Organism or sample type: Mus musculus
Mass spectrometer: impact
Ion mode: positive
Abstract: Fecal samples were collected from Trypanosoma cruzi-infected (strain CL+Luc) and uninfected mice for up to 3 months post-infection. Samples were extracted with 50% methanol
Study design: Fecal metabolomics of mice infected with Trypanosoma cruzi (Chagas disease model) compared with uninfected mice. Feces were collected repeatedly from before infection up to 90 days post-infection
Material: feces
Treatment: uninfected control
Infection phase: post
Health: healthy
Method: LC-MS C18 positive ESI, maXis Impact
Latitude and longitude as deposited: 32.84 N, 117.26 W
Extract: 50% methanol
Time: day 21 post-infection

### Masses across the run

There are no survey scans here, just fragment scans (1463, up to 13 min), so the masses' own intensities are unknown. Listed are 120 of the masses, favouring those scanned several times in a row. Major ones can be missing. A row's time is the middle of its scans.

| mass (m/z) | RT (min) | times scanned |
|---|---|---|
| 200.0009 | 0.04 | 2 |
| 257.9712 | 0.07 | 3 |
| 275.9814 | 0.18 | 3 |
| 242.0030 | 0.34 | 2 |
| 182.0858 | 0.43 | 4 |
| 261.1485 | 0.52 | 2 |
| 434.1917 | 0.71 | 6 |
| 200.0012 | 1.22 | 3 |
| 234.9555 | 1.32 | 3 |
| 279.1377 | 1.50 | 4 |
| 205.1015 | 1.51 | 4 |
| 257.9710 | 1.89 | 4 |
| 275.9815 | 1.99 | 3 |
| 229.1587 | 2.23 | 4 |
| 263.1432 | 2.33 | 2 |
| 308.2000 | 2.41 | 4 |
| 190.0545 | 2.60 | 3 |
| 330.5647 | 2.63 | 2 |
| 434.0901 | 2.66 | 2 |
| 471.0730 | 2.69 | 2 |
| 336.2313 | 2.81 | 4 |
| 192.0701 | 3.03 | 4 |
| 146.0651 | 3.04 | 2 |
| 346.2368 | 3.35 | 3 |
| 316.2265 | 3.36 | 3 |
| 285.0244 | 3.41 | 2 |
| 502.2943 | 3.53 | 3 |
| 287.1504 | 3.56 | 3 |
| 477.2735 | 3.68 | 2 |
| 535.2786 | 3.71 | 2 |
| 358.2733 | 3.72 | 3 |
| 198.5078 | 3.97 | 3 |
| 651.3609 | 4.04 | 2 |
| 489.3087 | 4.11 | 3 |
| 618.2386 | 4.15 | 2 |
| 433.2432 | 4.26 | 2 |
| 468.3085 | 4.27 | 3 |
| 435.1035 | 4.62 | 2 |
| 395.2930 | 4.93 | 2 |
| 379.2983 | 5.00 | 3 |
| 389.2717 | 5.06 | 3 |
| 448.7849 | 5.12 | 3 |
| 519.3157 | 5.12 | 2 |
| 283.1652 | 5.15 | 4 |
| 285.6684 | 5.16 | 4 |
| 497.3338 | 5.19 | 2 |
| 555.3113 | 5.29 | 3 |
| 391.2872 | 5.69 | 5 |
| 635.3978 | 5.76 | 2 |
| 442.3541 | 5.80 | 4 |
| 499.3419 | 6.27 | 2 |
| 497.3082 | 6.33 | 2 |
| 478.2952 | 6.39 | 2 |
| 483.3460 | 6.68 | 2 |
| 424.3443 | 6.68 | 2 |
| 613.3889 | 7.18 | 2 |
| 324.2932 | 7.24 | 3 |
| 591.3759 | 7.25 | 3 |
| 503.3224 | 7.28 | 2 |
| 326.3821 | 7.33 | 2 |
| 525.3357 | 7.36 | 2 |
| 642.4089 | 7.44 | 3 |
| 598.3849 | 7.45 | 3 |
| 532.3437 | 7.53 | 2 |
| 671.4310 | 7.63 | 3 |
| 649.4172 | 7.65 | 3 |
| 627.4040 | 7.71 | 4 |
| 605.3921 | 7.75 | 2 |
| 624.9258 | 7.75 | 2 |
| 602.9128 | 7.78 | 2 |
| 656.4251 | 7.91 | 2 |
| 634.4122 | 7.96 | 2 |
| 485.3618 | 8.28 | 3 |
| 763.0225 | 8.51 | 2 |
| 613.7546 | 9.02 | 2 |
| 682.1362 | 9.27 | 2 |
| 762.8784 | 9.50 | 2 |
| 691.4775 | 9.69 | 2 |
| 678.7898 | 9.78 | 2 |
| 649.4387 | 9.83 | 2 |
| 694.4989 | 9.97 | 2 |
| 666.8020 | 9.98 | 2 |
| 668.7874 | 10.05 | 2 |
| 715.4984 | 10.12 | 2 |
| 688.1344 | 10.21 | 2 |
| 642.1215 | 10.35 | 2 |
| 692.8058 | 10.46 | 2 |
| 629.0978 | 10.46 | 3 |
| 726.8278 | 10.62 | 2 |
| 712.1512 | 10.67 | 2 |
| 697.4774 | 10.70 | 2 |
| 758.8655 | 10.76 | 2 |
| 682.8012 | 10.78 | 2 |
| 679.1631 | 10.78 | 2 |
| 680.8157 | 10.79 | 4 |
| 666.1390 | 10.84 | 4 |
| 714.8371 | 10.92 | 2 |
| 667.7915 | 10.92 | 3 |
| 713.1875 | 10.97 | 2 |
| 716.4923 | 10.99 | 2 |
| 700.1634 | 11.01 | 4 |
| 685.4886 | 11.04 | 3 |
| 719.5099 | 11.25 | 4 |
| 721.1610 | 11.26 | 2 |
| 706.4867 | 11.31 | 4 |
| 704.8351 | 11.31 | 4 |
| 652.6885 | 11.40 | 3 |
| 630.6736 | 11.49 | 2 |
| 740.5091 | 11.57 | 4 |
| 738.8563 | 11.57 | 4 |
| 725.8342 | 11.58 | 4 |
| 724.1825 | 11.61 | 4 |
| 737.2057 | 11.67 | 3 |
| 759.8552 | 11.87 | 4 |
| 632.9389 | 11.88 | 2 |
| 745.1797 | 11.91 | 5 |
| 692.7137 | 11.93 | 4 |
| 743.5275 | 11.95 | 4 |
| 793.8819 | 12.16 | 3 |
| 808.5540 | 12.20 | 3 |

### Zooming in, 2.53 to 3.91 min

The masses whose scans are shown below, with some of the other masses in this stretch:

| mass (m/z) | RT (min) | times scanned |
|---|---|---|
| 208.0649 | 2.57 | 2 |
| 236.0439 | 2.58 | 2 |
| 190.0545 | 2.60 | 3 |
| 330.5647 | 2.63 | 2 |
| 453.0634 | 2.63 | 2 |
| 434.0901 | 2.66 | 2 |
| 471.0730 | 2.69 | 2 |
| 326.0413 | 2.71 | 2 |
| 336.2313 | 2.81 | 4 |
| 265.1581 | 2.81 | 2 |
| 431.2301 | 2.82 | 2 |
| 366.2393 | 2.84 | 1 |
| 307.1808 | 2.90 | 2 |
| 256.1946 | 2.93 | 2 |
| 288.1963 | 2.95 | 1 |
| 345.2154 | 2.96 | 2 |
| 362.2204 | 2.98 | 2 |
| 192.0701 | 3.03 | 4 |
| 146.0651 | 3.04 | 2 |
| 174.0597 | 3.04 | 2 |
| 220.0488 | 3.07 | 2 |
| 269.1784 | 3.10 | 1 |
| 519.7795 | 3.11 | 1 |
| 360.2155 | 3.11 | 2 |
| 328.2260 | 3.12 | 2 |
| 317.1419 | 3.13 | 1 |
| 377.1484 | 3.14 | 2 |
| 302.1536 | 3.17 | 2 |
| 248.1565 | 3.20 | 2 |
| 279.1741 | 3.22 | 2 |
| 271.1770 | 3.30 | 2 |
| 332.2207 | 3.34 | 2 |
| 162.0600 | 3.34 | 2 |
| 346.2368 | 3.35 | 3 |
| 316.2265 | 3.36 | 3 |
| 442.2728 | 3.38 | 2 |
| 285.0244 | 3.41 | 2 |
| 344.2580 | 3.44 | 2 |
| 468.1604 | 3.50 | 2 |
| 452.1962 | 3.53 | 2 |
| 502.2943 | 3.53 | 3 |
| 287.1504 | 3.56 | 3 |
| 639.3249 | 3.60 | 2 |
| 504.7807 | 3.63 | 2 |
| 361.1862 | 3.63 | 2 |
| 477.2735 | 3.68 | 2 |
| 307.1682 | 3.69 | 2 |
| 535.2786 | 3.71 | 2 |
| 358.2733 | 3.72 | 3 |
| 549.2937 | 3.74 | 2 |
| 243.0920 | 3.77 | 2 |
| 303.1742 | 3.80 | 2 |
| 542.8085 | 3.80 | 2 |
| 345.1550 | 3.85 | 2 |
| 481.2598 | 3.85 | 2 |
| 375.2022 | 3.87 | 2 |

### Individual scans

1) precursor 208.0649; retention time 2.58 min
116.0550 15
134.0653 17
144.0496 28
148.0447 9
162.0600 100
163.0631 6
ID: Likely formula C7H13NO4S ([M+H]+, ion C7H14NO4S+).
Peak formulas, by exact mass:
m/z 162.0600 C6H12NO2S+ (loss of CH2O2)
m/z 148.0447 C5H10NO2S+ (loss of C2H4O2)
m/z 144.0496 C6H10NOS+ (loss of CH2O2 + H2O)
m/z 134.0653 C5H12NOS+ (loss of C2H2O3)
m/z 116.0550 C5H10NS+ (loss of C2H4O4)

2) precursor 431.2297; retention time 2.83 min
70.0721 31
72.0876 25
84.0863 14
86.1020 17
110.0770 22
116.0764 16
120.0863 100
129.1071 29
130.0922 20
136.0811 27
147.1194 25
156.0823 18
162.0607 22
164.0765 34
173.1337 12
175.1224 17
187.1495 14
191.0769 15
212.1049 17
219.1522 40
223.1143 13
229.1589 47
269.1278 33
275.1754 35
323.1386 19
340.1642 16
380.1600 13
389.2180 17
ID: Precursor loses C2H2O to 389.2180, C3H9NO2 to 340.1642. Fragments with one fitting formula: 173.1337 C13H17+, 156.0823 C11H10N+.

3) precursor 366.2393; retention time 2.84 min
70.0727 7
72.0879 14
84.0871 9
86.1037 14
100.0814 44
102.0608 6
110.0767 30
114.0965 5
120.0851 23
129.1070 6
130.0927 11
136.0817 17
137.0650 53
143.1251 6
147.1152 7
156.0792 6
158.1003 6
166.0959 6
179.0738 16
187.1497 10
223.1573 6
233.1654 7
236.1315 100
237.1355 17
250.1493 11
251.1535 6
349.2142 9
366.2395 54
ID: Likely formula C19H31N3O4 ([M+H]+, ion C19H32N3O4+). Much of the strong signal is not assigned to this ion.

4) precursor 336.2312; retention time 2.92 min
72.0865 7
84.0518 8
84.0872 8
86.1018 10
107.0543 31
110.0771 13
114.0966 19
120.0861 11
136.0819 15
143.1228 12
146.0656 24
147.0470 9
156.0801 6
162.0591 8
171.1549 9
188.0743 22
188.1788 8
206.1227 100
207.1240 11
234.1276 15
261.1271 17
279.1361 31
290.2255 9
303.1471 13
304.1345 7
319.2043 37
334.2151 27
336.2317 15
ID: Ion formula probably C18H30N3O3+. Much of the strong signal is not assigned to this ion.

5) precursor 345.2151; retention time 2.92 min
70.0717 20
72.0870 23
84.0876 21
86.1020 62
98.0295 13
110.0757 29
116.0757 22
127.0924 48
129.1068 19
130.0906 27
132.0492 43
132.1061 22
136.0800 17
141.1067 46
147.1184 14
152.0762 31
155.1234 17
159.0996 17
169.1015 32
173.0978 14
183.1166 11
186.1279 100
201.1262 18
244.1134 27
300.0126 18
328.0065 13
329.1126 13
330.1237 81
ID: Ion formula probably C15H29N4O5+. Much of the strong signal is not assigned to this ion.

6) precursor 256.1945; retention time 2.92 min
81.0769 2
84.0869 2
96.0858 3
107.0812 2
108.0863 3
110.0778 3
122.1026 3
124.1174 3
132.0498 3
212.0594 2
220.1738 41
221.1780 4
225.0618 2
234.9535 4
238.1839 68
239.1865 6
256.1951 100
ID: Precursor loses H2O to 238.1839, 2 H2O to 220.1738.

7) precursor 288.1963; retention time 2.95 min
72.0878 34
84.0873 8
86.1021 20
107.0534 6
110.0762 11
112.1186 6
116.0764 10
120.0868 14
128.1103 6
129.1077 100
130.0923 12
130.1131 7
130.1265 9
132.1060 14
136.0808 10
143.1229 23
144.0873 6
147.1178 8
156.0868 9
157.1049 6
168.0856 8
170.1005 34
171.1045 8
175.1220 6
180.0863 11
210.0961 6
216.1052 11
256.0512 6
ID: Likely formula C13H25N3O4 ([M+H]+, ion C13H26N3O4+). Much of the strong signal is not assigned to this ion.

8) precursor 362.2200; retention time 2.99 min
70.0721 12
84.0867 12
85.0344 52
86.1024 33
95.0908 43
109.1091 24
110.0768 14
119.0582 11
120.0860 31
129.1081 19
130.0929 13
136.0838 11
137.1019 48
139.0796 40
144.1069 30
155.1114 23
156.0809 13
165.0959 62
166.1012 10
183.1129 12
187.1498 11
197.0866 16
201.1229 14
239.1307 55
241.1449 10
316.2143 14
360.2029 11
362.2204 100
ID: Ion formula probably C17H32NO7+. A better scan would help confirm this. Much of the strong signal is not assigned to this ion.

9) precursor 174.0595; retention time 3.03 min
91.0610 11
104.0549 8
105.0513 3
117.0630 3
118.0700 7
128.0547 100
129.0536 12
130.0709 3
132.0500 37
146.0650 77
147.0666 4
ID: Ion formula probably C7H12NO2S+.
Peak formulas, by exact mass:
m/z 146.0650 C6H12NOS+ (loss of CO)
m/z 132.0500 C5H10NOS+ (loss of C2H2O)
m/z 128.0547 C6H10NS+ (loss of CH2O2)
m/z 118.0700 C5H12NS+ (loss of C2O2)
m/z 104.0549 C4H10NS+ (loss of C3H2O2)
Ranked candidates for C7H13NO3S [M+H-H2O]+:
N-acetyl-dl-methionine, CSCCC(NC(C)=O)C(=O)O 21%
none of these 79%

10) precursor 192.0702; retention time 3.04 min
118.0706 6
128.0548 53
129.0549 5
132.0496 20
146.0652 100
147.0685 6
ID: Tentatively N-acetyl-dl-methionine, CSCCC(NC(C)=O)C(=O)O (C7H13NO3S, [M+H]+).
Peak formulas, by exact mass:
m/z 146.0652 C6H12NOS+ (loss of CH2O2)
m/z 132.0496 C5H10NOS+ (loss of C2H4O2)
m/z 129.0549 C6H9O3+ (loss of CH5NS)
m/z 128.0548 C6H10NS+ (loss of CH2O2 + H2O)
m/z 118.0706 C5H12NS+ (loss of C2H2O3)
Ranked candidates for C7H13NO3S [M+H]+:
N-acetyl-dl-methionine, CSCCC(NC(C)=O)C(=O)O 52%
CC(=O)CNC(CCS)C(=O)O 5%
none of these 43%

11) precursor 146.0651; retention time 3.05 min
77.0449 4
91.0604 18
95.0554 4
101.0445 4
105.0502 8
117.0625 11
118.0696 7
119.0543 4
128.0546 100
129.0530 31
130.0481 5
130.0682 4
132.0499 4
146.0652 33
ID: Ion formula probably C6H12NOS+. A better scan would help confirm this.
Peak formulas, by exact mass:
m/z 146.0652 C6H12NOS+ precursor
m/z 128.0546 C6H10NS+ (loss of H2O)
m/z 118.0696 C5H12NS+ (loss of CO)

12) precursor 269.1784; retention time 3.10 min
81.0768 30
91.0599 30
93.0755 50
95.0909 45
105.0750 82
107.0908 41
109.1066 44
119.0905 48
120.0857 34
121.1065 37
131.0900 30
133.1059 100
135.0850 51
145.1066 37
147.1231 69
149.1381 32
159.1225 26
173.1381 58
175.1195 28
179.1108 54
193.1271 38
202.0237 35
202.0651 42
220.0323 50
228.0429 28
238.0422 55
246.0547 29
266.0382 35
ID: Ion formula probably C15H25O4+. A better scan would help confirm this. Much of the strong signal is not assigned to this ion.

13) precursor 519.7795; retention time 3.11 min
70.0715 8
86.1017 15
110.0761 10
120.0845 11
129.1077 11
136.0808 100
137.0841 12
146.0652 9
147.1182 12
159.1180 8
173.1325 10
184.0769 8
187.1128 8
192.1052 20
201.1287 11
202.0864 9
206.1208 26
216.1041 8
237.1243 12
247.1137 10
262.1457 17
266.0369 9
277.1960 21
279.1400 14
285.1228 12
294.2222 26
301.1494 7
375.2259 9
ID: Fragments with one fitting formula: 159.1180 C12H15+, 147.1182 C11H15+.

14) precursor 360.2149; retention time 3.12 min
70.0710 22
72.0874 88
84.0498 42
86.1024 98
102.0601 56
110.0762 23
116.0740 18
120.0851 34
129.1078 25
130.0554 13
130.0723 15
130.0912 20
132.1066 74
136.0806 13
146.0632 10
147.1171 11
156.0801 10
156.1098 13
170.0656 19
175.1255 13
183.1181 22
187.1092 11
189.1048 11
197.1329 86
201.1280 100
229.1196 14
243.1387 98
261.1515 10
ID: Likely formula C16H29N3O6 ([M+H]+, ion C16H30N3O6+). Much of the strong signal is not assigned to this ion.

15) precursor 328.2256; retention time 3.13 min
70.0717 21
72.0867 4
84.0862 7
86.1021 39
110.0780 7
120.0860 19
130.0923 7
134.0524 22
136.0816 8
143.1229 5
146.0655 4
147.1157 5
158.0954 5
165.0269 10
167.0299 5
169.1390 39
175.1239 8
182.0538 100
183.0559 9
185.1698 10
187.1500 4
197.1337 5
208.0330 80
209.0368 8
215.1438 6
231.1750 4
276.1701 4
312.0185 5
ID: Ion formula probably C16H30N3O4+. A better scan would help confirm this. Much of the strong signal is not assigned to this ion.

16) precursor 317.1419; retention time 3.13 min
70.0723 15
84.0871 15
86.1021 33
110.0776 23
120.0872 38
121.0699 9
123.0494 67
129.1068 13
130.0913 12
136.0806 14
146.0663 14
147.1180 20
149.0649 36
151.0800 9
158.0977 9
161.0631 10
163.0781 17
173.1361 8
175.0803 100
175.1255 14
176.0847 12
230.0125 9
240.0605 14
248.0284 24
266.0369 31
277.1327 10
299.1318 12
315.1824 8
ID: Ion formula probably C18H21O5+. A better scan would help confirm this. Much of the strong signal is not assigned to this ion.

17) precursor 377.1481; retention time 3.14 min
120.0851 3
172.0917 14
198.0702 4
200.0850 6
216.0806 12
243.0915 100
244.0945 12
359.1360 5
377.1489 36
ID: [M+H]+ of C17H20N4O6: Riboflavin, Cc1cc2nc3c(=O)[nH]c(=O)nc-3n(CC(O)C(O)C(O)CO)c2cc1C.
Peak formulas, by exact mass:
m/z 377.1489 C17H21N4O6+ precursor
m/z 359.1360 C17H19N4O5+ (loss of H2O)
m/z 216.0806 C16H10N+
Ranked candidates for C17H20N4O6 [M+H]+:
Riboflavin, Cc1cc2nc3c(=O)[nH]c(=O)nc-3n(CC(O)C(O)C(O)CO)c2cc1C 93%
none of these 7%

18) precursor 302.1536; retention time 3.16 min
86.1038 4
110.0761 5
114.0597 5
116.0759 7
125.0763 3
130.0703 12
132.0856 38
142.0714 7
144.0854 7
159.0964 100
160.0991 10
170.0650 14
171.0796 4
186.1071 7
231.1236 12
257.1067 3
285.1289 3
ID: Ion formula probably C16H20N3O3+. A better scan would help confirm this. Much of the strong signal is not assigned to this ion.

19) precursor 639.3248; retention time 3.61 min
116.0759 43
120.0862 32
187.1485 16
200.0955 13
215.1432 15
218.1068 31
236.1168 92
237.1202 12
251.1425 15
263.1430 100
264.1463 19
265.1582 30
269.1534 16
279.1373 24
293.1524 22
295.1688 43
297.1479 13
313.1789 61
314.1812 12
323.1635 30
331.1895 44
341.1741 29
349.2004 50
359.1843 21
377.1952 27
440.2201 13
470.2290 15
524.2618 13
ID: Likely formula C30H46N4O11 ([M+H]+, ion C30H47N4O11+).
Peak formulas, by exact mass:
m/z 524.2618 C25H38N3O9+
m/z 293.1524 C15H21N2O4+
m/z 187.1485 C14H19+
Ranked candidates for C30H46N4O11 [M+H]+:
CC(C)CC(NC(=O)C(NCC(=O)C(O)C(O)C(O)CO)C(C)O)C(=O)NC(Cc1ccccc1)C(=O)N1CCCC1C(=O)O (in silico) 9%
CCC(C)C(NC(=O)C(NCC(=O)C(O)C(O)C(O)CO)C(C)O)C(=O)NC(Cc1ccccc1)C(=O)N1CCCC1C(=O)O (in silico) 9%
none of these 82%

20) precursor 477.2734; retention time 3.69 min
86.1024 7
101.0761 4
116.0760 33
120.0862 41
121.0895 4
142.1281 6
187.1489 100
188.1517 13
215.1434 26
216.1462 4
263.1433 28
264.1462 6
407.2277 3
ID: Likely formula C24H36N4O6 ([M+H]+, ion C24H37N4O6+).
Peak formulas, by exact mass:
m/z 215.1434 C15H19O+
m/z 187.1489 C14H19+
Ranked candidates for C24H36N4O6 [M+H]+:
CCC(C)C(NC(=O)C(N)C(C)O)C(=O)NC(Cc1ccccc1)C(=O)N1CCCC1C(=O)O (in silico) 13%
CC(C)CC(NC(=O)C(N)C(C)O)C(=O)NC(Cc1ccccc1)C(=O)N1CCCC1C(=O)O (in silico) 8%
none of these 79%

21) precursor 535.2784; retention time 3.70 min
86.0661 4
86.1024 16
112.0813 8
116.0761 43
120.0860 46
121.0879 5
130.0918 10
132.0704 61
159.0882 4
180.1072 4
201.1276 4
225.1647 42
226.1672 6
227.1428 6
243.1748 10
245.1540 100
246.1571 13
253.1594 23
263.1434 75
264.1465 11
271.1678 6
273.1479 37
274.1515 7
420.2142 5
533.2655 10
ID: Likely formula C26H38N4O8 ([M+H]+, ion C26H39N4O8+). Likely class: Polypeptides.
Peak formulas, by exact mass:
m/z 420.2142 C21H30N3O6+
m/z 271.1678 C13H23N2O4+
m/z 263.1434 C19H19O+
m/z 253.1594 C18H21O+
m/z 245.1540 C16H21O2+
m/z 243.1748 C17H23O+
m/z 225.1647 C17H21+
m/z 201.1276 C14H17O+

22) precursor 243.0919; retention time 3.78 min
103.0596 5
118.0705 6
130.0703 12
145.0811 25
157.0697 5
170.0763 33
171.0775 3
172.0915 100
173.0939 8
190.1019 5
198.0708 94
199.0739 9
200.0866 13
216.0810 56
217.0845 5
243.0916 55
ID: C9H15N4O2S+ fits the precursor's mass; [M+H]+ of C9H14N4O2S. Structure not assigned.
Peak formulas, by exact mass:
m/z 243.0916 C9H15N4O2S+ precursor
m/z 216.0810 C8H14N3O2S+ (loss of HCN)
m/z 200.0866 C8H14N3OS+ (loss of HNCO)
m/z 198.0708 C8H12N3OS+ (loss of CH3NO)
m/z 172.0915 C7H14N3S+ (loss of C2HNO2)
m/z 170.0763 C7H12N3S+ (loss of C2H3NO2)
m/z 145.0811 C6H13N2S+ (loss of C3H2N2O2)
m/z 130.0703 C6H12NS+
m/z 118.0705 C5H12NS+
m/z 103.0596 C5H11S+

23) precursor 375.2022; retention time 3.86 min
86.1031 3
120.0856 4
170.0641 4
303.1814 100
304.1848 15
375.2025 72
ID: Likely formula C16H32O8 ([M+Na]+, ion C16H32NaO8+). Likely class: Carboxylic acids and derivatives.
Ranked candidates for C16H32O8 [M+Na]+:
CCCOCCOCCOCCOCCOCCOCCC(=O)O 10%
CC(C)OCCOCCOCCOCCOCCOCCC(=O)O 8%
none of these 82%

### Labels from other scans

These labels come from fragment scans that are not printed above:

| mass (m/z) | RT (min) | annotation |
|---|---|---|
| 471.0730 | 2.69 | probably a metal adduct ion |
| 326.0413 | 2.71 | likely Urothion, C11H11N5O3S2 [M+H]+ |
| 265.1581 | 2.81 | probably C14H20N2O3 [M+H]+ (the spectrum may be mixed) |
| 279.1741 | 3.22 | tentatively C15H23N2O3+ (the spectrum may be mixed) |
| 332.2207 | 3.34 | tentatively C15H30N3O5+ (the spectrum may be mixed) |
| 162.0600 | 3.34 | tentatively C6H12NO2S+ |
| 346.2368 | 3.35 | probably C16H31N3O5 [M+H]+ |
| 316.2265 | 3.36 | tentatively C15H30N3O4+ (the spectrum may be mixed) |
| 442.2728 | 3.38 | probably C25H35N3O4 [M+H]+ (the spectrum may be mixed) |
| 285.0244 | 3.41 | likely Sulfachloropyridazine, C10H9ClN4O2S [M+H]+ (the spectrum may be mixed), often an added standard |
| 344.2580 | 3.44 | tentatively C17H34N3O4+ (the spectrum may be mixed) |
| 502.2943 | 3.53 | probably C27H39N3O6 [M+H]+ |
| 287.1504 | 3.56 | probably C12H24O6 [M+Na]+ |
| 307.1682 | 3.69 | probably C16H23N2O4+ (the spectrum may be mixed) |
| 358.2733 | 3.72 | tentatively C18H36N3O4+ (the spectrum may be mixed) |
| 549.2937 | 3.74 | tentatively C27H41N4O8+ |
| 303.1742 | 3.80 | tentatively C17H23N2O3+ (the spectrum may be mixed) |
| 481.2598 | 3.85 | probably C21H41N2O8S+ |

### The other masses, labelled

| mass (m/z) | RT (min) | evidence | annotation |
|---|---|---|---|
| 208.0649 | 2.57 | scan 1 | probably C7H13NO4S [M+H]+ |
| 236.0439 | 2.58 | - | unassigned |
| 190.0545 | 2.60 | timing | probably [M+H-H2O]+ of the molecule that gives 208.0649 (C7H13NO4S) |
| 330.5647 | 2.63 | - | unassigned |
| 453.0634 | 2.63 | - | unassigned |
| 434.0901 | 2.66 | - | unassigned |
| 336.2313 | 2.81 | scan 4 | tentatively C18H30N3O3+ (the spectrum may be mixed) |
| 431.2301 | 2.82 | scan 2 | unassigned |
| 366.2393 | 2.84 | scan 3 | probably C19H31N3O4 [M+H]+ (the spectrum may be mixed) |
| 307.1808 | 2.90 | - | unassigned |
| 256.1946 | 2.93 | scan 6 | unassigned |
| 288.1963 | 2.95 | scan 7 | probably C13H25N3O4 [M+H]+ (the spectrum may be mixed) |
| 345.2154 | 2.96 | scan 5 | tentatively C15H29N4O5+ (the spectrum may be mixed) |
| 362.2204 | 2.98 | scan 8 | tentatively C17H32NO7+ (the spectrum may be mixed) |
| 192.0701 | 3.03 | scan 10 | tentatively N-acetyl-dl-methionine, C7H13NO3S [M+H]+ |
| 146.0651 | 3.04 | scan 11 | tentatively C6H12NOS+ |
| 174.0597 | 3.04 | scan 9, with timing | probably [M+H-H2O]+ of the molecule that gives 192.0701 (tentatively N-acetyl-dl-methionine) |
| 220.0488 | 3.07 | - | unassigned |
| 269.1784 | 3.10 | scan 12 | tentatively C15H25O4+ (the spectrum may be mixed) |
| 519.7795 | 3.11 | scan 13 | unassigned |
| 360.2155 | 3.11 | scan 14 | probably C16H29N3O6 [M+H]+ (the spectrum may be mixed) |
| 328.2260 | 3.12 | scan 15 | tentatively C16H30N3O4+ (the spectrum may be mixed) |
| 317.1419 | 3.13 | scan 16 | tentatively C18H21O5+ (the spectrum may be mixed) |
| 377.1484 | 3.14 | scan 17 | Riboflavin, C17H20N4O6 [M+H]+ |
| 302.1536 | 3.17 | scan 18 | tentatively C16H20N3O3+ (the spectrum may be mixed) |
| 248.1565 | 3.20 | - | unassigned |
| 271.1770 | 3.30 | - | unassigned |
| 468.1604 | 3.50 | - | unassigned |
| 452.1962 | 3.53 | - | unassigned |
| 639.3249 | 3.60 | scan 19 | probably C30H46N4O11 [M+H]+ |
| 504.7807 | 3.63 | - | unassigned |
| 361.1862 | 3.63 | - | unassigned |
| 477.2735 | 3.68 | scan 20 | probably C24H36N4O6 [M+H]+ |
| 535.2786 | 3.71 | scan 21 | probably C26H38N4O8 [M+H]+ |
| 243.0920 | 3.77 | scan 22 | probably C9H14N4O2S [M+H]+ |
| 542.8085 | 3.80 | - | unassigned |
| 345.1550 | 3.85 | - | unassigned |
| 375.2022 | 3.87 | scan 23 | probably C16H32O8 [M+Na]+ |

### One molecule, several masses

- At 2.57 min, 2 masses probably come from one molecule, C7H13NO4S: 208.0649 [M+H]+ and 190.0545 [M+H-H2O]+.
- At 3.03 min, 2 masses probably come from one molecule, tentatively N-acetyl-dl-methionine (C7H13NO3S): 192.0701 [M+H]+ and 174.0597 [M+H-H2O]+.